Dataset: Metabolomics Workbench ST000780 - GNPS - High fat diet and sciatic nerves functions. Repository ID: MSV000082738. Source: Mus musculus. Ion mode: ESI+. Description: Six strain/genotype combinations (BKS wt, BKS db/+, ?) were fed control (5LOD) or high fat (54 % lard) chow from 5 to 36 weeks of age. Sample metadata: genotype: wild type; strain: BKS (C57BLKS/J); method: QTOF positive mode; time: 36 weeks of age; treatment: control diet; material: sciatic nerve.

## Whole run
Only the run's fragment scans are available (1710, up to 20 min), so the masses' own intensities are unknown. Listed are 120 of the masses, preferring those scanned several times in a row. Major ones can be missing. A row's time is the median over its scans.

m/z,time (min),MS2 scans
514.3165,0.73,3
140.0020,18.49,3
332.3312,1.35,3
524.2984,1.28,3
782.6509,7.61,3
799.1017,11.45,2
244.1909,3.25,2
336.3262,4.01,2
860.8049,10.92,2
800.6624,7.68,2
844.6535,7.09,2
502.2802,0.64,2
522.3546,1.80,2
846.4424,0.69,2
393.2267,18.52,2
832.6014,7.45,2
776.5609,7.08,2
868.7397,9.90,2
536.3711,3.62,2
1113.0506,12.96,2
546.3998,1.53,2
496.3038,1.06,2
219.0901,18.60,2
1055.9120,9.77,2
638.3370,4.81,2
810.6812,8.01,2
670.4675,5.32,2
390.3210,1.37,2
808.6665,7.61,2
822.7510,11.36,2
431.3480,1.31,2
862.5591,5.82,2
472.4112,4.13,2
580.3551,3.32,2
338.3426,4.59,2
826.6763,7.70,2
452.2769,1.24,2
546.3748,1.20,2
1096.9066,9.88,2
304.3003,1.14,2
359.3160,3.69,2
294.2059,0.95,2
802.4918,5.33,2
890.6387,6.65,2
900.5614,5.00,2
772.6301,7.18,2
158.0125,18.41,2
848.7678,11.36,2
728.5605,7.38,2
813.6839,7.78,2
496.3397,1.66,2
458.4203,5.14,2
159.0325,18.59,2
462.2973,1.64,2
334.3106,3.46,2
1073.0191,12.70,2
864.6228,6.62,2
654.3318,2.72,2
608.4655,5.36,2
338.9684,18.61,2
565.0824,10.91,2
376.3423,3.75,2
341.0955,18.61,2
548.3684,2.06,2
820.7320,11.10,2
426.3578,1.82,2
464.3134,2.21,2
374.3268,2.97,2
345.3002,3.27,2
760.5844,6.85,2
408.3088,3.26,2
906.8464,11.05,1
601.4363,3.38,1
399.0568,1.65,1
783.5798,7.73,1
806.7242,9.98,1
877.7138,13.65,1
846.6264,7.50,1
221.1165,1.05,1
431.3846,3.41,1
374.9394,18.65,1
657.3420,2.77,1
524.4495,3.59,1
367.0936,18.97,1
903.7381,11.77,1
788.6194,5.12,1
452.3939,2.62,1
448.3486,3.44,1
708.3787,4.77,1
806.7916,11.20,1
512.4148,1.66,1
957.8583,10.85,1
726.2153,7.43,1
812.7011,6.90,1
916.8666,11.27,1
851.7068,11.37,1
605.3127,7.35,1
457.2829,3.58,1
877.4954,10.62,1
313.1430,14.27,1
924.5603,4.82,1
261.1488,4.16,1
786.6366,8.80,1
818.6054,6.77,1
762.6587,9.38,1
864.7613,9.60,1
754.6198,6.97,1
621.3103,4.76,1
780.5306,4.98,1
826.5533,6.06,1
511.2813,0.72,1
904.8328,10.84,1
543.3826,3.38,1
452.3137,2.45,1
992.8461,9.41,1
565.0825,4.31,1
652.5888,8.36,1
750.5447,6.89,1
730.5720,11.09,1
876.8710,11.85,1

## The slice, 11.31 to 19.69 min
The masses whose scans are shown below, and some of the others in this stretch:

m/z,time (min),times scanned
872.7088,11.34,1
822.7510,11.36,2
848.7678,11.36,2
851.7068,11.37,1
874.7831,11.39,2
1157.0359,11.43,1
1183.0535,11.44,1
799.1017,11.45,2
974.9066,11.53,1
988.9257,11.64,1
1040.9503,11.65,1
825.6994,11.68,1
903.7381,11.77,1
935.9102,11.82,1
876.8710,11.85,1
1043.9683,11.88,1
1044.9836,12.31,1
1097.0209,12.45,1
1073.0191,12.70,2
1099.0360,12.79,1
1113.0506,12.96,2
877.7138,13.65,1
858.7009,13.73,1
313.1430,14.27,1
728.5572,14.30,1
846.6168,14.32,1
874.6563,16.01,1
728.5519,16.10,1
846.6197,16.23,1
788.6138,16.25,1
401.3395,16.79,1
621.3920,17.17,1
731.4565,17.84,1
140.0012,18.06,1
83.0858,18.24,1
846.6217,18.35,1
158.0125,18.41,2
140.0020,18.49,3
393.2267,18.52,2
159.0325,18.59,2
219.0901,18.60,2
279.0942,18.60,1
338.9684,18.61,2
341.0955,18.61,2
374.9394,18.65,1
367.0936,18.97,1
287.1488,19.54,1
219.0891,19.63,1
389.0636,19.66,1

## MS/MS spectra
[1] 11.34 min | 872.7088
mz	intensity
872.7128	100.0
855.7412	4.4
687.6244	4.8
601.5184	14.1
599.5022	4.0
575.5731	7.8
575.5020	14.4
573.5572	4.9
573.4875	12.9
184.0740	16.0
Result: phosphatidylcholine; PC 42:1; C50H98NO8P; [M+H]+.
Assigned peaks: 872.7128 = precursor; 575.5020 = C37H67O4+; 184.0740 = C5H15NO4P+

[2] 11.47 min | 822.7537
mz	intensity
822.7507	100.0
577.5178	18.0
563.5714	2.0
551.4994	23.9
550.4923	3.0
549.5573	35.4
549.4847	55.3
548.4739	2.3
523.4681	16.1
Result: Lipid: TG 48:1 (C51H96O6, [M+NH4]+). Sum composition; the individual chains are not resolved.
Assigned peaks: 822.7507 = precursor; 577.5178 = C37H69O4+

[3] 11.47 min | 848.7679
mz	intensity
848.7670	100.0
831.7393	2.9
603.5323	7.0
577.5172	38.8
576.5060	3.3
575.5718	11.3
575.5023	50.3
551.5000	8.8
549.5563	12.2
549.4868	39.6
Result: [M+NH4]+ of TG 50:2, C53H98O6 (rule-based lipid annotation).
Assigned peaks: 848.7670 = precursor; 603.5323 = C39H71O4+; 577.5172 = C37H69O4+; 575.5023 = C37H67O4+; 549.4868 = C35H65O4+

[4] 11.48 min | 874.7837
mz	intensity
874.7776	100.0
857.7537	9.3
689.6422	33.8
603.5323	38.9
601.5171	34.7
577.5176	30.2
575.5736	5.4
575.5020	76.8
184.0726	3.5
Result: triacylglycerol; TG 52:3; C55H100O6; [M+NH4]+.
Assigned peaks: 874.7776 = precursor; 689.6422 = C45H85O4+; 603.5323 = C39H71O4+; 601.5171 = C39H69O4+; 577.5176 = C37H69O4+; 575.5736 = C39H75O2+; 575.5020 = C37H67O4+

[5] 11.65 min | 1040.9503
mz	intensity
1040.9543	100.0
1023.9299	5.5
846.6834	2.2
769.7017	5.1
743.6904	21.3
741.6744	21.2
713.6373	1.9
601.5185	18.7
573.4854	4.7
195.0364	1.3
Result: Tentative composition C67H126NO6+.
Assigned peaks: 1040.9543 = precursor; 1023.9299 = C67H123O6+; 743.6904 = C49H91O4+; 741.6744 = C49H89O4+; 601.5185 = C39H69O4+; 573.4854 = C37H65O4+

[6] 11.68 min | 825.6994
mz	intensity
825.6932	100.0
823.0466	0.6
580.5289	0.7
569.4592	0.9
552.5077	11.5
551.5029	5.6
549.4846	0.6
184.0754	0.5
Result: Tentative composition C51H94NaO6+. This ion alone may not settle the call.

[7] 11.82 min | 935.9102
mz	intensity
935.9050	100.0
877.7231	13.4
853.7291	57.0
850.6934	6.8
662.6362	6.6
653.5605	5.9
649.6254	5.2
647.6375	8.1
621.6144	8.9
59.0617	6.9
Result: Tentative composition C59H119N2O5+. This ion alone may not settle the call.

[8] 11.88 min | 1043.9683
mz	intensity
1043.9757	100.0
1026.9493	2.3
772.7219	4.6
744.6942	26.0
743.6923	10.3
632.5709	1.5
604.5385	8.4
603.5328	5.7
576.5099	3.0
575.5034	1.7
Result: Tentative composition C67H128NO6+. The selected precursor is its M+1 isotope peak.

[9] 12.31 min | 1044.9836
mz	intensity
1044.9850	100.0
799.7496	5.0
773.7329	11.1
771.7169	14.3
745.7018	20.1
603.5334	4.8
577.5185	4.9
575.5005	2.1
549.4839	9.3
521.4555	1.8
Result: The ion is C67H130NO6+. Class: Glycerolipids.
Assigned peaks: 1044.9850 = precursor; 773.7329 = C50H95NO4+•; 771.7169 = C50H93NO4+•; 603.5334 = C39H71O4+; 577.5185 = C37H69O4+; 575.5005 = C37H67O4+

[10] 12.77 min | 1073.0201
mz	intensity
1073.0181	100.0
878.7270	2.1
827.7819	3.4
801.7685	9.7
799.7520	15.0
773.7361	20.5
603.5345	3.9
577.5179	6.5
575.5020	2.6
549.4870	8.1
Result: Tentative composition C69H134NO6+.
Assigned peaks: 1073.0181 = precursor; 827.7819 = C55H103O4+; 801.7685 = C53H101O4+; 799.7520 = C53H99O4+; 773.7361 = C51H97O4+; 603.5345 = C39H71O4+

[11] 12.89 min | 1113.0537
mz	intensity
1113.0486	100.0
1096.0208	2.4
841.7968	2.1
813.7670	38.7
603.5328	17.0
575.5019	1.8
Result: C72H138NO6+; most likely C72H134O6 as [M+NH4]+. No structure assigned.
Assigned peaks: 1113.0486 = precursor; 1096.0208 = C72H135O6+; 841.7968 = C56H105O4+; 813.7670 = C54H101O4+

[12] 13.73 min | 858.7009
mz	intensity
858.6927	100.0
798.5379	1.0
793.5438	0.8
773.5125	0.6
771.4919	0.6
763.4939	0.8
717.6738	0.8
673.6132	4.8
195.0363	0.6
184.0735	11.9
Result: Tentative composition C49H97NO8P+.
Assigned peaks: 858.6927 = precursor; 717.6738 = C47H89O4+; 673.6132 = C44H81O4+; 184.0735 = C5H15NO4P+

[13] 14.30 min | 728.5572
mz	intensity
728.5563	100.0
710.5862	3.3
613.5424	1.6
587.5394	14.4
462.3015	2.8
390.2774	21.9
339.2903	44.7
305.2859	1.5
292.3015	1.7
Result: C41H79NO7P+; most likely C41H78NO7P as [M+H]+. No structure assigned.
Assigned peaks: 728.5563 = precursor; 587.5394 = C39H71O3+; 462.3015 = C23H45NO6P+; 339.2903 = C21H39O3+

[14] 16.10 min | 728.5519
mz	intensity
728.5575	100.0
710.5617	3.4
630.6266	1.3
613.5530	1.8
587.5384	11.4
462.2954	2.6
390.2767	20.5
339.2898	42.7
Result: C41H79NO7P+; most likely C41H78NO7P as [M+H]+. No structure assigned. Class: Glycerophospholipids.
Assigned peaks: 728.5575 = precursor; 587.5384 = C39H71O3+; 390.2767 = C20H41NO4P+; 339.2898 = C21H39O3+

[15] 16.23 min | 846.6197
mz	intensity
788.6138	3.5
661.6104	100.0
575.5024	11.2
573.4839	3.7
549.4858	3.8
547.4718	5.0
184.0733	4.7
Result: phosphatidylserine; PS 40:1; C46H88NO10P; [M+H]+.
Assigned peaks: 575.5024 = C37H67O4+; 547.4718 = C35H63O4+

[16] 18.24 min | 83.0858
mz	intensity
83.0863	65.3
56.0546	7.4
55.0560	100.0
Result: Tentative composition C6H11+. This ion alone may not settle the call.

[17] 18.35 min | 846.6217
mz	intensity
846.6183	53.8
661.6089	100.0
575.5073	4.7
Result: phosphatidylserine; PS 40:1; C46H88NO10P; [M+H]+.
Assigned peaks: 846.6183 = precursor; 575.5073 = C37H67O4+

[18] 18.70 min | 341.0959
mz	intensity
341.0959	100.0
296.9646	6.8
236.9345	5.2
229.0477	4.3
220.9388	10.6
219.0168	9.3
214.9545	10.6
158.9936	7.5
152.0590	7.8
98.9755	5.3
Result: Unknown.

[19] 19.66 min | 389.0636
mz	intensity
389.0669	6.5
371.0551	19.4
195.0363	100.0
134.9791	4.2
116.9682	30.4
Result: The ion at 195.0363 would be the monomer if this is a proton-bound dimer. Losses from the precursor: H2O to 371.0551.

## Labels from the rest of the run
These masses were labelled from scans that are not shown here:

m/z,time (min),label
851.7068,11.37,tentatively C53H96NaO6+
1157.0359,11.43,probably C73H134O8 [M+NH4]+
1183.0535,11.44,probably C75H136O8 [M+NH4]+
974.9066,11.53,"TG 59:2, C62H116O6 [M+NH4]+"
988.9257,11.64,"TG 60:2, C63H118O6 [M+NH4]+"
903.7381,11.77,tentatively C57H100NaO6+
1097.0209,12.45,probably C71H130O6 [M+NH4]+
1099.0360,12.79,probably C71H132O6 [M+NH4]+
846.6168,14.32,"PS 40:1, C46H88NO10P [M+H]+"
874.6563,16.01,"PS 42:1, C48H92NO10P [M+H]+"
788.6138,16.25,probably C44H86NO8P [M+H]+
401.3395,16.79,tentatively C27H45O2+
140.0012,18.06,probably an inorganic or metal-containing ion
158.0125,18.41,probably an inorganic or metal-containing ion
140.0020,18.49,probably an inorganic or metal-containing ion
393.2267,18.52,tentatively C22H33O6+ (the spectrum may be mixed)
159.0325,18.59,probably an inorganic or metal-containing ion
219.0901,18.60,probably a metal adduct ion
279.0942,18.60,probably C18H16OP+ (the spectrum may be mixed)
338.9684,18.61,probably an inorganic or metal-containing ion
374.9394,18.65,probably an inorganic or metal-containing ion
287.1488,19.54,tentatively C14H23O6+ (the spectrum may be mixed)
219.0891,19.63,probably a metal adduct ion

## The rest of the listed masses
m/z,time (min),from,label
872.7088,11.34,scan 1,"PC 42:1, C50H98NO8P [M+H]+"
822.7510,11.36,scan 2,"TG 48:1, C51H96O6 [M+NH4]+"
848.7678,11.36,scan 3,"TG 50:2, C53H98O6 [M+NH4]+"
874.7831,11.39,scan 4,"TG 52:3, C55H100O6 [M+NH4]+"
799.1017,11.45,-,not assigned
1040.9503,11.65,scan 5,tentatively C67H126NO6+
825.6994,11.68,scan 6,tentatively C51H94NaO6+
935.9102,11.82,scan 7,tentatively C59H119N2O5+
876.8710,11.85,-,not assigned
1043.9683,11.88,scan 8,perhaps an isotope peak of C67H128NO6+
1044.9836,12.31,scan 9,C67H130NO6+
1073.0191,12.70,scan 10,tentatively C69H134NO6+
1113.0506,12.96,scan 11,probably C72H134O6 [M+NH4]+
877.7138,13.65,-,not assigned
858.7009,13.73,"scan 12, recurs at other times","tentatively C49H97NO8P+ (perhaps background, or a peak's tail)"
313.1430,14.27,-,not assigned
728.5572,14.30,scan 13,probably C41H78NO7P [M+H]+
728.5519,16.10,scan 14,probably C41H78NO7P [M+H]+
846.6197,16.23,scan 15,"PS 40:1, C46H88NO10P [M+H]+"
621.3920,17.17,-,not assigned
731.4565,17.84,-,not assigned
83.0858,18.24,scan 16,tentatively C6H11+
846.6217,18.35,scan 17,"PS 40:1, C46H88NO10P [M+H]+"
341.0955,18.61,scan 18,not assigned
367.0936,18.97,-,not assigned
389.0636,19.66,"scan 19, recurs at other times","not assigned (perhaps background, or a peak's tail)"